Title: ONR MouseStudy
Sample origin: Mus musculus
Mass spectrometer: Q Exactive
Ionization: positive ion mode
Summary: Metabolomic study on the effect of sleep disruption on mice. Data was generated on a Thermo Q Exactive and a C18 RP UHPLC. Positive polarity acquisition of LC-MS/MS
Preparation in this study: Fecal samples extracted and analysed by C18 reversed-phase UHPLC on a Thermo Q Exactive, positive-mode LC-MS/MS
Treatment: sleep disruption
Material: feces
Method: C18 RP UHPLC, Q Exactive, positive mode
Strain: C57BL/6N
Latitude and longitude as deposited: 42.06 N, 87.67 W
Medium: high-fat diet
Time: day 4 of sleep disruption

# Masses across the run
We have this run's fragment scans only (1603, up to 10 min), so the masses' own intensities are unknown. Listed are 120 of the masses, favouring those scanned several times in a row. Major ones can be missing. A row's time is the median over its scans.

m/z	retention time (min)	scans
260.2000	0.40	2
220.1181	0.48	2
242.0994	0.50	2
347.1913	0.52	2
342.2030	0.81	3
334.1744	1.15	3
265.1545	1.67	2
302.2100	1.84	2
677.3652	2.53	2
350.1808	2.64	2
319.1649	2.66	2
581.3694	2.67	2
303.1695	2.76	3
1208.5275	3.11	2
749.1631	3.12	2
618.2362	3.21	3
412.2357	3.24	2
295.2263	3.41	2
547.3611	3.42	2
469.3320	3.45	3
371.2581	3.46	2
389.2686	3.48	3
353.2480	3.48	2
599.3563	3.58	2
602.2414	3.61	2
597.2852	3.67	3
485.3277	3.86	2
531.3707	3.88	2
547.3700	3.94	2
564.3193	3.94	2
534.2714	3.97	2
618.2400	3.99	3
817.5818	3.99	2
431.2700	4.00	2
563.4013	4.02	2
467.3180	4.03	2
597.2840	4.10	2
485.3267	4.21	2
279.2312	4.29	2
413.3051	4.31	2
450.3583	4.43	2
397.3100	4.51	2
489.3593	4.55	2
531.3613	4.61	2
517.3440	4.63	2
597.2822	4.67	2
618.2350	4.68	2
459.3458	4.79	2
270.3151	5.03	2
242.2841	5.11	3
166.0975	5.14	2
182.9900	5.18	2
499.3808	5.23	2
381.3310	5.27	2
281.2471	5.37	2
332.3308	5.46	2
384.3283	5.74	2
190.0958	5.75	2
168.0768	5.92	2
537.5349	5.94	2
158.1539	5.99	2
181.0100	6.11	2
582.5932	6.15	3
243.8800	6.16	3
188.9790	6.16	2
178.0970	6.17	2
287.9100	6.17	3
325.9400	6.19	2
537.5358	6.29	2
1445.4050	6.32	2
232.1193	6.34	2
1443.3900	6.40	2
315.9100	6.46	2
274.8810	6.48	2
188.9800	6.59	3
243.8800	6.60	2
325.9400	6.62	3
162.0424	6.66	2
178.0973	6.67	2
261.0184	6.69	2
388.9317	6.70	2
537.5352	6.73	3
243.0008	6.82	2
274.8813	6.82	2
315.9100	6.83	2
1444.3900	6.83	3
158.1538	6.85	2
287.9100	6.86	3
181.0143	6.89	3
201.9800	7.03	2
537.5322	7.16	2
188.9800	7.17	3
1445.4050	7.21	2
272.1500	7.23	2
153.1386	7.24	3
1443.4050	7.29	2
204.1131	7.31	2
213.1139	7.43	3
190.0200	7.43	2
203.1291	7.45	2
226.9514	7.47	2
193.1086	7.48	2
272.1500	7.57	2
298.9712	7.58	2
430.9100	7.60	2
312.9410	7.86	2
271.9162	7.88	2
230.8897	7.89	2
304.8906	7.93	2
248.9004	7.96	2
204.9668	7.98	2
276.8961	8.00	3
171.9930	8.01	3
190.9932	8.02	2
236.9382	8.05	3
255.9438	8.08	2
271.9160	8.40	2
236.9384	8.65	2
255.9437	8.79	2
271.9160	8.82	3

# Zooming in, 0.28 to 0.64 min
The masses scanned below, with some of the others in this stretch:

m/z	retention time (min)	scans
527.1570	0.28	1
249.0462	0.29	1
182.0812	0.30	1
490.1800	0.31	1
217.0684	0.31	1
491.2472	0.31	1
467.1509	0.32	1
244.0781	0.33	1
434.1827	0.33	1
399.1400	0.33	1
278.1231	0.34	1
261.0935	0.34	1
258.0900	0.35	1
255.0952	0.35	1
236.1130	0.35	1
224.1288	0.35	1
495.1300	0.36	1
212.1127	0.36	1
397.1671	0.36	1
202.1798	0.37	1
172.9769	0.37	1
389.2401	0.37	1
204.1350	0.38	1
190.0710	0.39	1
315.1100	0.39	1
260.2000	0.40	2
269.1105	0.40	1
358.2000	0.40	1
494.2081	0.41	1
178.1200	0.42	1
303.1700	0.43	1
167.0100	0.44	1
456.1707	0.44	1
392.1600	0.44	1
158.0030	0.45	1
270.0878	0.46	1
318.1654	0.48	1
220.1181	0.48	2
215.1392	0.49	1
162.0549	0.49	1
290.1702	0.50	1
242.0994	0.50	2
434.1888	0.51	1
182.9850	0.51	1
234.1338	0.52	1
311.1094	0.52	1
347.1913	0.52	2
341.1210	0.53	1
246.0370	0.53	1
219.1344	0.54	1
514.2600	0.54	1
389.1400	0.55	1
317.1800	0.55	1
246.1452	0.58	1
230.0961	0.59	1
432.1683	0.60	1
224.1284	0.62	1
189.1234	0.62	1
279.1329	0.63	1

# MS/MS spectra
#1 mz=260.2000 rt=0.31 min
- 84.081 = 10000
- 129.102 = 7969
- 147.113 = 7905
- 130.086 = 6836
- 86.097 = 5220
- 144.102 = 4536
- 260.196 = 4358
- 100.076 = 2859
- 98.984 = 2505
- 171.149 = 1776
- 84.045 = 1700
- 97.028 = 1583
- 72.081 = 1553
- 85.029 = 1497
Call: Low-mass fragments fit 86.097 C5H12N+, 84.081 C5H10N+, 84.045 C4H6NO+, 72.081 C4H10N+. Formula: undetermined. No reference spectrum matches.

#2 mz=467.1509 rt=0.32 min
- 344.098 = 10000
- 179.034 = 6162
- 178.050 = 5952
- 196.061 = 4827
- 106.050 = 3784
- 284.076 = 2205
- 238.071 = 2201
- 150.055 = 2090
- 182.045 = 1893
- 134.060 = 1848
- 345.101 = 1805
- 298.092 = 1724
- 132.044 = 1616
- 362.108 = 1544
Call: Tentative formulas, best first: C17H27N2O13+, score 0.69. The first would be C17H26N2O13 as [M+H]+. Assuming C17H27N2O13+: fragments: 362.108 C14H20NO10+, 344.098 C14H18NO9+, 298.092 C13H16NO7+, 284.076 C12H14NO7+, 238.071 C11H12NO5+, 196.061 C9H10NO4+, 182.045 C8H8NO4+, 179.034 C9H7O4+, 178.050 C9H8NO3+, 150.055 C8H8NO2+, 134.060 C8H8NO+, 132.044 C8H6NO+, 106.050 C3H8NO3+. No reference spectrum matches.

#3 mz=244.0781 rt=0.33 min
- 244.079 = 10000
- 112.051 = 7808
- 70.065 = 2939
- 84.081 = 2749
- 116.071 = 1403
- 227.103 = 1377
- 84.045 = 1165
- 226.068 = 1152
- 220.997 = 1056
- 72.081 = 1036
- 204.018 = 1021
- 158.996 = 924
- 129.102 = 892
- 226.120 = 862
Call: Ion C8H15NNaO6+, likely [M+Na]+ of C8H15NO6; structure open. (p = 0.84).
Possible structures for C8H15NO6 [M+Na]+ (probability): 0.25 N-acetylglucosamine, CC(=O)NC1C(O)OC(CO)C(O)C1O | 0.14 CN(C=O)C1C(O)OC(CO)C(O)C1O | 0.09 N-Acetyl-D-Mannosamine, CC(=O)NC(C=O)C(O)C(O)C(O)CO | 0.52 other
Annotated peaks: 70.065 C4H8N+ | 72.081 C4H10N+ | 84.045 C4H6NO+ | 84.081 C5H10N+ | 116.071 C5H10NO2+ | 226.068 C8H13NNaO5+ (loss of H2O) | 244.079 precursor

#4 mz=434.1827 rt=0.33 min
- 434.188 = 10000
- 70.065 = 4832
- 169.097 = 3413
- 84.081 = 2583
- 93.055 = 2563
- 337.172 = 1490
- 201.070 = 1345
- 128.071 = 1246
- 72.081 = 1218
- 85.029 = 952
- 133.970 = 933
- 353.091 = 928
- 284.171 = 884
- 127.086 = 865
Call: Low-mass fragments fit 128.071 C6H10NO2+, 93.055 C3H9O3+, 85.029 C4H5O2+, 84.081 C5H10N+, 72.081 C4H10N+, 70.065 C4H8N+. Tentative formulas, best first: C21H29N3O5P+, score 0.10. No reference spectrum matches.

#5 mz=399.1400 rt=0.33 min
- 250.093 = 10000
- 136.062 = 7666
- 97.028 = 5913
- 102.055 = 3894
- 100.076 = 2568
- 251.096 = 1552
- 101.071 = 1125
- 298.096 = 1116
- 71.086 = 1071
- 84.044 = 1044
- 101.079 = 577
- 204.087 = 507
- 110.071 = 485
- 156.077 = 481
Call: Low-mass fragments fit 102.055 C4H8NO2+, 101.071 C4H9N2O+, 84.044 C4H6NO+, 71.086 C5H11+. Formula: undetermined. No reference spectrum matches.

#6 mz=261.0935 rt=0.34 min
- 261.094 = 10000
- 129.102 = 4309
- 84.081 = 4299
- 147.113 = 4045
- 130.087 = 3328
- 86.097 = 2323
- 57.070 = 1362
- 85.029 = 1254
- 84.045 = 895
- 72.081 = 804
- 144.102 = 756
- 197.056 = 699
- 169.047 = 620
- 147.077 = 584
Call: Low-mass fragments fit 85.029 C4H5O2+, 57.070 C4H9+. Formula: undetermined. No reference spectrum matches.

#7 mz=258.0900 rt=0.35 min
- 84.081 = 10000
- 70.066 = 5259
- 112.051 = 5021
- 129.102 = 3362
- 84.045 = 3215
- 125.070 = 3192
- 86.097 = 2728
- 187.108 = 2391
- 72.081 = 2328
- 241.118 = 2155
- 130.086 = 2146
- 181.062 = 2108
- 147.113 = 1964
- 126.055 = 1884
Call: Tentative formulas, best first: C10H16N3O3S+, score 0.58. The first would be C10H15N3O3S as [M+H]+. Assuming C10H16N3O3S+: fragments: 187.108 C8H15N2O3+, 181.062 C8H9N2O3+, 130.086 C6H12NO2+, 129.102 C6H13N2O+, 126.055 C6H8NO2+, 125.070 C6H9N2O+, 112.051 C4H6N3O+, 86.097 C5H12N+, 84.081 C5H10N+, 84.045 C4H6NO+, 72.081 C4H10N+, 70.066 C4H8N+. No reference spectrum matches.

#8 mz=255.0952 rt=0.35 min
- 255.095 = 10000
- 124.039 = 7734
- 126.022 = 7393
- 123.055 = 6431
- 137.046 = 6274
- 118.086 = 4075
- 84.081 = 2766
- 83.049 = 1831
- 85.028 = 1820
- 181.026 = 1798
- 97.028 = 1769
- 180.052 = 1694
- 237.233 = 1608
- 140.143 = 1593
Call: Ion C9H16N2NaO5+, likely [M+Na]+ of C9H16N2O5; structure open. Another ion of the same compound would help confirm this. (p = 0.88).
Annotated peaks: 83.049 C5H7O+ | 84.081 C5H10N+ | 85.028 C4H5O2+ | 97.028 C5H5O2+ | 118.086 C5H12NO2+ | 123.055 C6H7N2O+ | 124.039 C6H6NO2+ | 255.095 precursor

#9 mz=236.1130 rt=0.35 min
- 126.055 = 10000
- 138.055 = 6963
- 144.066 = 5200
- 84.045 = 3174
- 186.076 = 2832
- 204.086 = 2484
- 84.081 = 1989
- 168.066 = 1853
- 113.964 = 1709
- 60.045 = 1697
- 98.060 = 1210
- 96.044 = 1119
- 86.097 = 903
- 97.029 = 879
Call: Likely Methyl 2-acetamido-2-deoxy-glucopyranoside, COC1OC(CO)C(O)C(O)C1NC(C)=O or a close isomer (C9H17NO6, [M+H]+). (p = 0.81). Likely class: Organooxygen compounds.
Possible structures for C9H17NO6 [M+H]+ (probability): 0.29 Methyl 2-acetamido-2-deoxy-glucopyranoside, COC1OC(CO)C(O)C(O)C1NC(C)=O | 0.04 COC1OC(CO)C(O)C(NC(C)=O)C1O | 0.03 COC1OC(C(O)CO)C(O)C1NC(C)=O | 0.64 other
Annotated peaks: 60.045 C2H6NO+ | 84.045 C4H6NO+ | 84.081 C5H10N+ | 86.097 C5H12N+ | 96.044 C5H6NO+ | 97.029 C5H5O2+ | 98.060 C5H8NO+ | 126.055 C6H8NO2+ | 138.055 C7H8NO2+ | 144.066 C6H10NO3+ (loss of C3H8O3) | 168.066 C8H10NO3+ | 186.076 C8H12NO4+ | 204.086 C8H14NO5+ (loss of CH4O)

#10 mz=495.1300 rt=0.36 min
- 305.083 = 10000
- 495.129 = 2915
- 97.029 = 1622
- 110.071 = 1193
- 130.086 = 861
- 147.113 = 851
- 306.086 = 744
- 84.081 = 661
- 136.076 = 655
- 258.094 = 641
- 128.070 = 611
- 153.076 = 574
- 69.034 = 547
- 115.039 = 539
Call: Low-mass fragments fit 147.113 C6H15N2O2+, 115.039 C5H7O3+, 84.081 C5H10N+, 69.034 C4H5O+. Formula: undetermined. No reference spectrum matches.

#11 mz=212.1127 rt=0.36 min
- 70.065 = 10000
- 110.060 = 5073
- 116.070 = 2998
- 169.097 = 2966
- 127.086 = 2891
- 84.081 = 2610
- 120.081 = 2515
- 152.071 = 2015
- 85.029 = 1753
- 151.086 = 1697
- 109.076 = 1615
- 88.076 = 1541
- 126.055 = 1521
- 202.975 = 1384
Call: Best ion formula, uncertain: C7H18NO6+. This spectrum alone may not be enough to confirm it. (p = 0.83).
Annotated peaks: 85.029 C4H5O2+

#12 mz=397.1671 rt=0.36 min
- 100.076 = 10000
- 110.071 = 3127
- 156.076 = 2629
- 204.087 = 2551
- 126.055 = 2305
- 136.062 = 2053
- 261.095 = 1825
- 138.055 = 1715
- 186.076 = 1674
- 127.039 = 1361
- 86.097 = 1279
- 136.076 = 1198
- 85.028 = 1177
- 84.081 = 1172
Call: Low-mass fragments fit 156.076 C6H10N3O2+, 86.097 C5H12N+, 85.028 C4H5O2+, 84.081 C5H10N+. Formula: undetermined. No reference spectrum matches.

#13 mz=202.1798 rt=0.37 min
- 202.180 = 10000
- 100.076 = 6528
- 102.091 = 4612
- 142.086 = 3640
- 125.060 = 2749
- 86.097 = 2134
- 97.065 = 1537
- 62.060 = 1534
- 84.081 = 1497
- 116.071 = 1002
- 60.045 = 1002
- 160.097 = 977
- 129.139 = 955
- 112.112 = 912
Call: Ion C11H24NO2+, likely [M+H]+ of C11H23NO2; structure open. (p = 0.82).
Annotated peaks: 60.045 C2H6NO+ | 62.060 C2H8NO+ | 84.081 C5H10N+ | 86.097 C5H12N+ | 97.065 C6H9O+ | 100.076 C5H10NO+ | 102.091 C5H12NO+ | 112.112 C7H14N+ (loss of C4H10O2) | 116.071 C5H10NO2+ (loss of C6H14) | 202.180 precursor

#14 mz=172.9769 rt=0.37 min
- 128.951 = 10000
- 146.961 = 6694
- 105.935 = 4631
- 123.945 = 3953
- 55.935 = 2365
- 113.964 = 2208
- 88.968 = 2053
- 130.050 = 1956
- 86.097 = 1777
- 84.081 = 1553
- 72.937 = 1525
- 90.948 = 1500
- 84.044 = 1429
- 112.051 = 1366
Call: Reads as inorganic or metal-containing ion. (p = 0.80)

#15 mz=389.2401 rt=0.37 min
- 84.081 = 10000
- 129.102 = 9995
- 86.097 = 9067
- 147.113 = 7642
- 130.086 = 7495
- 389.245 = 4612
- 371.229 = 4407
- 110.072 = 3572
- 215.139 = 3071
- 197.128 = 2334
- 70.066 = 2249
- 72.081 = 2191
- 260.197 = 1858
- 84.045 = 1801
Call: Tentatively glutamylleucyllysine, CC(C)CC(NC(=O)C(N)CCC(=O)O)C(=O)NC(CCCCN)C(=O)O or a related isomer (C17H32N4O6, [M+H]+). (p = 0.52). Likely class: Polypeptides.
Possible structures for C17H32N4O6 [M+H]+ (probability): 0.21 glutamylleucyllysine, CC(C)CC(NC(=O)C(N)CCC(=O)O)C(=O)NC(CCCCN)C(=O)O | 0.09 leucylglutamyllysine, CC(C)CC(N)C(=O)NC(CCC(=O)O)C(=O)NC(CCCCN)C(=O)O | 0.06 glutamylisoleucyllysine, CCC(C)C(NC(=O)C(N)CCC(=O)O)C(=O)NC(CCCCN)C(=O)O | 0.04 IEK, CCC(C)C(N)C(=O)NC(CCC(=O)O)C(=O)NC(CCCCN)C(=O)O | 0.60 other
Annotated peaks: 70.066 C4H8N+ | 72.081 C4H10N+ | 84.045 C4H6NO+ | 84.081 C5H10N+ | 86.097 C5H12N+ | 110.072 C5H8N3+ | 129.102 C6H13N2O+ | 130.086 C6H12NO2+ | 147.113 C6H15N2O2+ | 197.128 C10H17N2O2+ | 215.139 C10H19N2O3+ | 260.197 C12H26N3O3+ | 371.229 C17H31N4O5+ (loss of H2O)

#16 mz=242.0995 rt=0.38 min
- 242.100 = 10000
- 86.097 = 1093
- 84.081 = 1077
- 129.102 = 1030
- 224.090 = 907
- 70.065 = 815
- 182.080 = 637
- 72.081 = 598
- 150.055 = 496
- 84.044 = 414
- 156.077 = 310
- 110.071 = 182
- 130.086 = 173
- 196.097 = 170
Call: Ion C9H17NNaO5+, likely [M+Na]+ of C9H17NO5; structure open. (p = 0.88). Likely class: Carboxylic acids and derivatives.
Possible structures for C9H17NO5 [M+Na]+ (probability): 0.16 CC(C)C(NC(C(=O)O)C(C)O)C(=O)O | 0.08 CC(C)C(NCC(O)CC(=O)O)C(=O)O (in silico) | 0.76 other
Annotated peaks: 70.065 C4H8N+ | 72.081 C4H10N+ | 84.044 C4H6NO+ | 84.081 C5H10N+ | 86.097 C5H12N+ | 130.086 C6H12NO2+ | 150.055 C8H8NO2+ | 182.080 C7H13NNaO3+ (loss of C2H4O2) | 224.090 C9H15NNaO4+ (loss of H2O) | 242.100 precursor

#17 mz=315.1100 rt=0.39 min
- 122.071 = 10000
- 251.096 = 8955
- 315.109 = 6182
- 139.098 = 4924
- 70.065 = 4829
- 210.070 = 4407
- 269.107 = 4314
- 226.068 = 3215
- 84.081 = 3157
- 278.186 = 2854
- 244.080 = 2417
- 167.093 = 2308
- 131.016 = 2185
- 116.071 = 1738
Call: Low-mass fragments fit 116.071 C5H10NO2+, 84.081 C5H10N+, 70.065 C4H8N+. Formula: undetermined. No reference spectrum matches.

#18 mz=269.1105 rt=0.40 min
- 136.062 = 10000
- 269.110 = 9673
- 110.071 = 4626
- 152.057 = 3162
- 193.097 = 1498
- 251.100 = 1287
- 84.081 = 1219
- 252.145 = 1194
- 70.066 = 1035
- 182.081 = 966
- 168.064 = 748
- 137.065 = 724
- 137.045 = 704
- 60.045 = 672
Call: Tentatively aspartylleucine, CC(C)CC(NC(=O)C(N)CC(=O)O)C(=O)O or a related isomer (C10H18N2O5, [M+Na]+). (p = 0.57). Likely class: Carboxylic acids and derivatives. Another ion of the same compound would help confirm this.
Annotated peaks: 60.045 C2H6NO+ | 70.066 C4H8N+ | 84.081 C5H10N+ | 137.045 C4H9O5+ | 168.064 C6H11NNaO3+ | 182.081 C9H12NO3+ | 193.097 C10H13N2O2+ | 251.100 C10H16N2NaO4+ (loss of H2O) | 269.110 precursor

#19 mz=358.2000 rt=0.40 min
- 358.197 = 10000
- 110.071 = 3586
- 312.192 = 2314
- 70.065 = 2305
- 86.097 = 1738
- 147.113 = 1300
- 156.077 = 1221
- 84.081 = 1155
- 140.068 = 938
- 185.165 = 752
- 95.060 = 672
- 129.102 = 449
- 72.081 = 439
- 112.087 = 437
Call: Ion C16H28N3O6+, likely [M+H]+ of C16H27N3O6; structure open. (p = 0.85).
Annotated peaks: 70.065 C4H8N+ | 72.081 C4H10N+ | 84.081 C5H10N+ | 86.097 C5H12N+ | 95.060 C5H7N2+ | 110.071 C5H8N3+ | 112.087 C5H10N3+ | 129.102 C6H13N2O+ | 147.113 C6H15N2O2+ | 156.077 C6H10N3O2+ | 185.165 C10H21N2O+ | 312.192 C15H26N3O4+ (loss of CH2O2) | 358.197 precursor

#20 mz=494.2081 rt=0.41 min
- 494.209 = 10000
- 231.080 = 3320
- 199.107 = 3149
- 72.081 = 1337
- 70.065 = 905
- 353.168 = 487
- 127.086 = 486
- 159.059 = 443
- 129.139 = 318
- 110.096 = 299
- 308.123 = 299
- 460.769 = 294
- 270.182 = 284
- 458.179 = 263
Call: Low-mass fragments fit 129.139 C7H17N2+, 110.096 C7H12N+, 72.081 C4H10N+, 70.065 C4H8N+. Formula: undetermined. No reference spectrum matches.

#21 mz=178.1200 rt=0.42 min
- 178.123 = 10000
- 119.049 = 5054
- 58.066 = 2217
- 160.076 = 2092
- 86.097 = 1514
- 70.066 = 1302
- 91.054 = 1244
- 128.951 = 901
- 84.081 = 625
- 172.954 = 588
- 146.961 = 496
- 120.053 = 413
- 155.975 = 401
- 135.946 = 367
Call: Ion C11H16NO+, likely [M+H]+ of C11H15NO; structure open. (p = 0.88).
Annotated peaks: 58.066 C3H8N+ | 70.066 C4H8N+ | 84.081 C5H10N+ (loss of C6H6O) | 86.097 C5H12N+ (loss of C6H4O) | 91.054 C7H7+ (loss of C4H9NO) | 119.049 C8H7O+ (loss of C3H9N) | 178.123 precursor

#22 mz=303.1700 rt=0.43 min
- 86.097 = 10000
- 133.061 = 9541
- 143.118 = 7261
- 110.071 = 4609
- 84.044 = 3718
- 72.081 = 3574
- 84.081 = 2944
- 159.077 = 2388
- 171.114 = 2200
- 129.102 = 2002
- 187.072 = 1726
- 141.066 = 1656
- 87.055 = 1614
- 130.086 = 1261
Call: Tentative formulas, best first: C17H23N2O3+, score 0.51. The first would be C17H22N2O3 as [M+H]+. Assuming C17H23N2O3+: fragments: 171.114 C8H15N2O2+, 159.077 C6H11N2O3+, 143.118 C7H15N2O+, 141.066 C6H9N2O2+, 133.061 C4H9N2O3+, 130.086 C6H12NO2+, 129.102 C6H13N2O+, 87.055 C3H7N2O+, 86.097 C5H12N+, 84.081 C5H10N+, 84.044 C4H6NO+, 72.081 C4H10N+. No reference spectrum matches.

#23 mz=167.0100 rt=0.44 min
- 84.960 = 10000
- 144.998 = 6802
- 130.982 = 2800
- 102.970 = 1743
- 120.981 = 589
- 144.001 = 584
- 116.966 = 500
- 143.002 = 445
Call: Reads as inorganic or metal-containing ion. (p = 0.80)

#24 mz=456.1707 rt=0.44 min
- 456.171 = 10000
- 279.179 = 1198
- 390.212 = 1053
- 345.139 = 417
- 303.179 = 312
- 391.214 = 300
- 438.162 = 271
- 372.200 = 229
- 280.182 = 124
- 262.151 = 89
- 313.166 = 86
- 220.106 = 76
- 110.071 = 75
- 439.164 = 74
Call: Ion C17H31N5NaO4S2+, likely [M+Na]+ of C17H31N5O4S2; structure open. Another ion of the same compound would help confirm this. (p = 0.78).
Annotated peaks: 110.071 C5H8N3+ | 220.106 C9H15N3NaO2+ | 262.151 C9H20N5O4+ | 279.179 C12H24N4NaO2+ | 303.179 C14H24N4NaO2+ | 313.166 C12H26N4NaO2S+ | 390.212 C17H29N5NaO4+ (loss of H2S2) | 438.162 C17H29N5NaO3S2+ (loss of H2O) | 456.171 precursor

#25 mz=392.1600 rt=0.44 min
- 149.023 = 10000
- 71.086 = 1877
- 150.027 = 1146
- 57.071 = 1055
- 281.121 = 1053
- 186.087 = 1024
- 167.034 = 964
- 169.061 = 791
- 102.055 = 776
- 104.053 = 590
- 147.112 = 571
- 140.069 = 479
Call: Low-mass fragments fit 147.112 C6H15N2O2+, 102.055 C4H8NO2+, 71.086 C5H11+, 57.071 C4H9+. Tentative formulas, best first: C14H26N5O6S+, score 0.20. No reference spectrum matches.

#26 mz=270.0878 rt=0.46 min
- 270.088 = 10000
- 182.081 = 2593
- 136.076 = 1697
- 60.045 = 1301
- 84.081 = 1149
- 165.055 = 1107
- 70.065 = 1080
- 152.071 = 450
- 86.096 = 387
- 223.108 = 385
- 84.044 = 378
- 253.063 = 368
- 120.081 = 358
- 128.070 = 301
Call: Precursor loses NH3 to 253.063. Tentative formulas, best first: C14H12N3O3+, score 0.88. The first would be C14H11N3O3 as [M+H]+. Assuming C14H12N3O3+: peaks explained: 165.055 C9H9O3+, 84.044 C4H6NO+, 60.045 C2H6NO+. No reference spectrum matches.

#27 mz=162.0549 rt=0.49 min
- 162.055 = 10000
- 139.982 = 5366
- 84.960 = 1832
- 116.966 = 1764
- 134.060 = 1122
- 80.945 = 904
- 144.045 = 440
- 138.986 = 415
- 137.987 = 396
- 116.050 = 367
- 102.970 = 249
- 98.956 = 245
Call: Reads as magnesium adduct ion (MgC3H12N3OS+). (p = 0.56)

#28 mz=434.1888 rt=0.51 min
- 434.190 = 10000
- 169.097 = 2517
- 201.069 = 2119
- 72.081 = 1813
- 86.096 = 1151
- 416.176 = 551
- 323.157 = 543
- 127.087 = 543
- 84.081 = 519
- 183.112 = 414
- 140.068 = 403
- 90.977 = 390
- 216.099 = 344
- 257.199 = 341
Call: Appears at about the same time as scan 24, and the two masses fit one molecule, C17H31N5O4S2, as [M+Na]+ there and [M+H]+ here. That would make the ion C17H32N5O4S2+.
Annotated peaks: 72.081 C4H10N+ | 84.081 C5H10N+ | 86.096 C5H12N+ | 127.087 C6H11N2O+ | 169.097 C8H13N2O2+ | 216.099 C8H14N3O4+ | 323.157 C12H27N4O2S2+ | 434.190 precursor

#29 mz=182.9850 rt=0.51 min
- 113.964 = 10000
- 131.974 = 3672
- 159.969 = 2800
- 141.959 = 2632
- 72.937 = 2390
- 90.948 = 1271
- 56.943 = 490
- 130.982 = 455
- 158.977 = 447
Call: Reads as inorganic or metal-containing ion. (p = 0.80)

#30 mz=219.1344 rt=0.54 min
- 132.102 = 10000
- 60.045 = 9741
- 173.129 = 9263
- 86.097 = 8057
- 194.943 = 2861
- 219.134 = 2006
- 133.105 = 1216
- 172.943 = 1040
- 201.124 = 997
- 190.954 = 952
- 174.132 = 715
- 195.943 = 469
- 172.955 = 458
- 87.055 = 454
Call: [M+H]+, C9H18N2O4, CC(C)CC(NC(=O)C(N)CO)C(=O)O, Serylleucine [level 2] Stereochemistry is not determined.
Annotated peaks: 60.045 C2H6NO+ | 86.097 C5H12N+ | 87.055 C3H7N2O+ | 132.102 C6H14NO2+ (loss of C3H5NO2) | 173.129 C8H17N2O2+ (loss of CH2O2) | 201.124 C9H17N2O3+ (loss of H2O) | 219.134 precursor

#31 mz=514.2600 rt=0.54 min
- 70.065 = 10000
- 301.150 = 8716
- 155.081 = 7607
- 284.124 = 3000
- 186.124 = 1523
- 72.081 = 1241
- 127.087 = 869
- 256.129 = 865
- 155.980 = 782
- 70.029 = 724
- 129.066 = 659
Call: Low-mass fragments fit 129.066 C5H9N2O2+, 72.081 C4H10N+, 70.065 C4H8N+, 70.029 C3H4NO+. Formula: undetermined. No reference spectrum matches.

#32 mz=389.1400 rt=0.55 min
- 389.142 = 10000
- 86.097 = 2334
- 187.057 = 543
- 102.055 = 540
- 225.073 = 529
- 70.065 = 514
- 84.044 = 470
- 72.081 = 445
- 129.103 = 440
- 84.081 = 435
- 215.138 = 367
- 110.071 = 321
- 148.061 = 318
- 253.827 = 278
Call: Low-mass fragments fit 129.103 C6H13N2O+, 102.055 C4H8NO2+, 86.097 C5H12N+, 84.081 C5H10N+, 84.044 C4H6NO+, 72.081 C4H10N+, 70.065 C4H8N+. Tentative formulas, best first: C12H25N2O12+, score 0.17. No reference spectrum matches.

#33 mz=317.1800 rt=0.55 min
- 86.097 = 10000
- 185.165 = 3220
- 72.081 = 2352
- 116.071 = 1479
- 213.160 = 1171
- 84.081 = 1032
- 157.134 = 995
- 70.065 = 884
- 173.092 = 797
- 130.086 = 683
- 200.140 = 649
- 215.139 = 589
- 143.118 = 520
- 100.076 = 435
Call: Ion C13H25N4O5+, likely [M+H]+ of C13H24N4O5; structure open. (p = 0.93).
Annotated peaks: 70.065 C4H8N+ | 72.081 C4H10N+ | 84.081 C5H10N+ | 86.097 C5H12N+ | 100.076 C5H10NO+ | 116.071 C5H10NO2+ | 130.086 C6H12NO2+ | 143.118 C7H15N2O+ | 157.134 C8H17N2O+ | 173.092 C7H13N2O3+ | 185.165 C10H21N2O+ | 200.140 C9H18N3O2+ | 213.160 C11H21N2O2+ | 215.139 C10H19N2O3+

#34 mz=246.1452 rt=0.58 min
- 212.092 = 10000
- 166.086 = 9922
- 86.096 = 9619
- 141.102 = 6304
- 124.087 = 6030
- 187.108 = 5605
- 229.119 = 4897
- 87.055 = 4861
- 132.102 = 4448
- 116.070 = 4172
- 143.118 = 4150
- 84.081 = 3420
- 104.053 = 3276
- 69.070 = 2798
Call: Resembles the [M+H]+ spectrum of aspartylleucine (CC(C)CC(NC(=O)C(N)CC(=O)O)C(=O)O, m/z 247.1288); the precursor differs by +HN -O. Likely C10H19N3O4, observed as [M+H]+. Treat the relationship as a lead only.
Annotated peaks: 69.070 C5H9+ | 84.081 C5H10N+ | 86.096 C5H12N+ | 87.055 C3H7N2O+ | 116.070 C5H10NO2+ | 132.102 C6H14NO2+ | 141.102 C7H13N2O+ | 143.118 C7H15N2O+ | 166.086 C9H12NO2+ | 187.108 C8H15N2O3+ (loss of C2H5NO) | 229.119 C10H17N2O4+ (loss of NH3)

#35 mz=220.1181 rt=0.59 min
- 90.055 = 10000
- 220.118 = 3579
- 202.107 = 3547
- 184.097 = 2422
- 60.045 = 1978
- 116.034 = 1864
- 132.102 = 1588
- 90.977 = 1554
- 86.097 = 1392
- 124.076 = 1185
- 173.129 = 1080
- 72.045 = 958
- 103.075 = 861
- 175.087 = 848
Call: This mass peaks at the same time as that of scan 16, and the two masses fit one molecule, C9H17NO5, as [M+Na]+ there and [M+H]+ here. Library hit: pantothenic acid; C9H17NO5; [M+H]+; CC(C)(CO)C(O)C(O)=NCCC(=O)O. Regioisomers cannot be ruled out by MS2. Belongs to Organooxygen compounds.
Annotated peaks: 72.045 C3H6NO+ | 86.097 C5H12N+ | 90.055 C3H8NO2+ | 103.075 C5H11O2+ (*C(O)C(C)(C)CO) | 116.034 C4H6NO3+ (*C(O)=NCCC(=O)O) | 124.076 C7H10NO+ | 184.097 C9H14NO3+ (loss of 2 H2O) | 202.107 C9H16NO4+ (loss of H2O) | 220.118 precursor

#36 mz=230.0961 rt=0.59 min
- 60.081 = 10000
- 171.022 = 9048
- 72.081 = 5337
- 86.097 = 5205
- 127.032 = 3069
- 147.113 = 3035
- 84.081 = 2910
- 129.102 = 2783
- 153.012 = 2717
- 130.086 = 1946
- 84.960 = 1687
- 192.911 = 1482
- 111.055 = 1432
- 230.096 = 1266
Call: Composition C9H16N3O2S+; not identified further. (p = 0.98).
Possible structures for C9H16N3O2S [M+H]+ (probability): 0.18 Ergothioneine, C[N+](C)(C)C(Cc1c[nH]c(=S)[nH]1)C(=O)O | 0.82 other
Annotated peaks: 60.081 C3H10N+ | 72.081 C4H10N+ | 84.081 C5H10N+ | 86.097 C5H12N+ | 111.055 C5H7N2O+ | 127.032 C5H7N2S+ | 129.102 C6H13N2O+ | 130.086 C6H12NO2+ | 153.012 C6H5N2OS+ | 171.022 C6H7N2O2S+ (loss of C3H9N) | 230.096 precursor

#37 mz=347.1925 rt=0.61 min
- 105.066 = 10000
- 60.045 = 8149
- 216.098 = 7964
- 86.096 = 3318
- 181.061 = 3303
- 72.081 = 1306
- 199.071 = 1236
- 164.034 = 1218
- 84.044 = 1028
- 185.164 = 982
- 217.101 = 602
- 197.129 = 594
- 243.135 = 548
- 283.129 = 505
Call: Ion C14H27N4O6+, likely [M+H]+ of C14H26N4O6; structure open. (p = 0.98). Likely class: Carboxylic acids and derivatives.
Possible structures for C14H26N4O6 [M+H]+ (probability): 0.27 Ser-Gln-Leu, CC(C)CC(NC(=O)C(CCC(N)=O)NC(=O)C(N)CO)C(=O)O | 0.08 Ser-Gln-Ile, CCC(C)C(NC(=O)C(CCC(N)=O)NC(=O)C(N)CO)C(=O)O | 0.65 other
Annotated peaks: 60.045 C2H6NO+ | 72.081 C4H10N+ | 84.044 C4H6NO+ | 86.096 C5H12N+ | 105.066 C3H9N2O2+ | 164.034 C8H6NO3+ | 181.061 C8H9N2O3+ | 185.164 C10H21N2O+ | 197.129 C10H17N2O2+ | 199.071 C8H11N2O4+ | 216.098 C8H14N3O4+ | 243.135 C11H19N2O4+ | 283.129 C13H19N2O5+

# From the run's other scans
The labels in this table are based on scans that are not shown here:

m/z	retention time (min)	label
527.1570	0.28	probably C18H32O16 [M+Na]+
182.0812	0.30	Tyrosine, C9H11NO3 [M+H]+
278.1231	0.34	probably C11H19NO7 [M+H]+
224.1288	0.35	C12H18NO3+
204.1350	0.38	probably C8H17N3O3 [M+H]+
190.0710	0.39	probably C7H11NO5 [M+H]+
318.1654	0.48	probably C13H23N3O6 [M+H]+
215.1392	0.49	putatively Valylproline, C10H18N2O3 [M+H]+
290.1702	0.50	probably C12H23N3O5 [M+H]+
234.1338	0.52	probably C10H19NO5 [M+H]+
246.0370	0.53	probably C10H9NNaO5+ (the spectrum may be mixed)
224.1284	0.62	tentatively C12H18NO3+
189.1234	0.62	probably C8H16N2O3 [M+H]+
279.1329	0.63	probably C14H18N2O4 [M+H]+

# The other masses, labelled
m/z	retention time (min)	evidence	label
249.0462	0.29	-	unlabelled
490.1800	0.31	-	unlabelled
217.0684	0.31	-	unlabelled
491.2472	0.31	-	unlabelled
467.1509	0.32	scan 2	unlabelled
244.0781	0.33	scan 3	probably C8H15NO6 [M+Na]+
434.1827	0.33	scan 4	unlabelled
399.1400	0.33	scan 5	unlabelled
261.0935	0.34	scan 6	unlabelled
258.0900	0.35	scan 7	unlabelled
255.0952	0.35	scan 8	probably C9H16N2O5 [M+Na]+
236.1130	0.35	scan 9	likely Methyl 2-acetamido-2-deoxy-glucopyranoside or an isomer, C9H17NO6 [M+H]+
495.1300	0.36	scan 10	unlabelled
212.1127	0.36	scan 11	tentatively C7H18NO6+
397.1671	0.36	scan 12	unlabelled
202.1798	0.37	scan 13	probably C11H23NO2 [M+H]+
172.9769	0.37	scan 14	probably an inorganic or metal-containing ion
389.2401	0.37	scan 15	tentatively glutamylleucyllysine or an isomer, C17H32N4O6 [M+H]+
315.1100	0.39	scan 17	unlabelled
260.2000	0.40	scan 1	unlabelled
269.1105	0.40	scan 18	tentatively aspartylleucine or an isomer, C10H18N2O5 [M+Na]+
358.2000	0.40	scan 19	probably C16H27N3O6 [M+H]+
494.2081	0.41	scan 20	unlabelled
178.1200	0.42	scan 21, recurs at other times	probably C11H15NO [M+H]+ (perhaps background, or a peak's tail)
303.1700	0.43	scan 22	unlabelled
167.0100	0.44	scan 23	probably an inorganic or metal-containing ion
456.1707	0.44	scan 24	probably C17H31N5O4S2 [M+Na]+
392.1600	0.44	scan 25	unlabelled
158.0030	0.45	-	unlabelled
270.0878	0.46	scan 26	unlabelled
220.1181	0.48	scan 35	putatively pantothenic acid, C9H17NO5 [M+H]+
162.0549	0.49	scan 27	probably a magnesium adduct ion
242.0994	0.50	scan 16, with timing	probably [M+Na]+ of the molecule that gives 220.1181 (putatively pantothenic acid)
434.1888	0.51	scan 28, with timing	probably [M+H]+ of the molecule that gives 456.1707 (C17H31N5O4S2)
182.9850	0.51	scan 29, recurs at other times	probably an inorganic or metal-containing ion (perhaps background, or a peak's tail)
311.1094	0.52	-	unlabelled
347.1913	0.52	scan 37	probably C14H26N4O6 [M+H]+
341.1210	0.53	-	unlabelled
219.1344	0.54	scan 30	putatively Serylleucine or an isomer, C9H18N2O4 [M+H]+
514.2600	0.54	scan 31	unlabelled
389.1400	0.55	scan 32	unlabelled
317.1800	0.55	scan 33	probably C13H24N4O5 [M+H]+
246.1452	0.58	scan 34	probably C10H19N3O4 [M+H]+
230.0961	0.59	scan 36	C9H16N3O2S+
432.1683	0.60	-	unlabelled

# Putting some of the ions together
- At 0.44 min, 2 masses probably come from one molecule, C17H31N5O4S2: 456.1707 [M+Na]+ and 434.1888 [M+H]+.
- At 0.48 min, 2 masses probably come from one molecule, putatively pantothenic acid (C9H17NO5): 220.1181 [M+H]+ and 242.0994 [M+Na]+.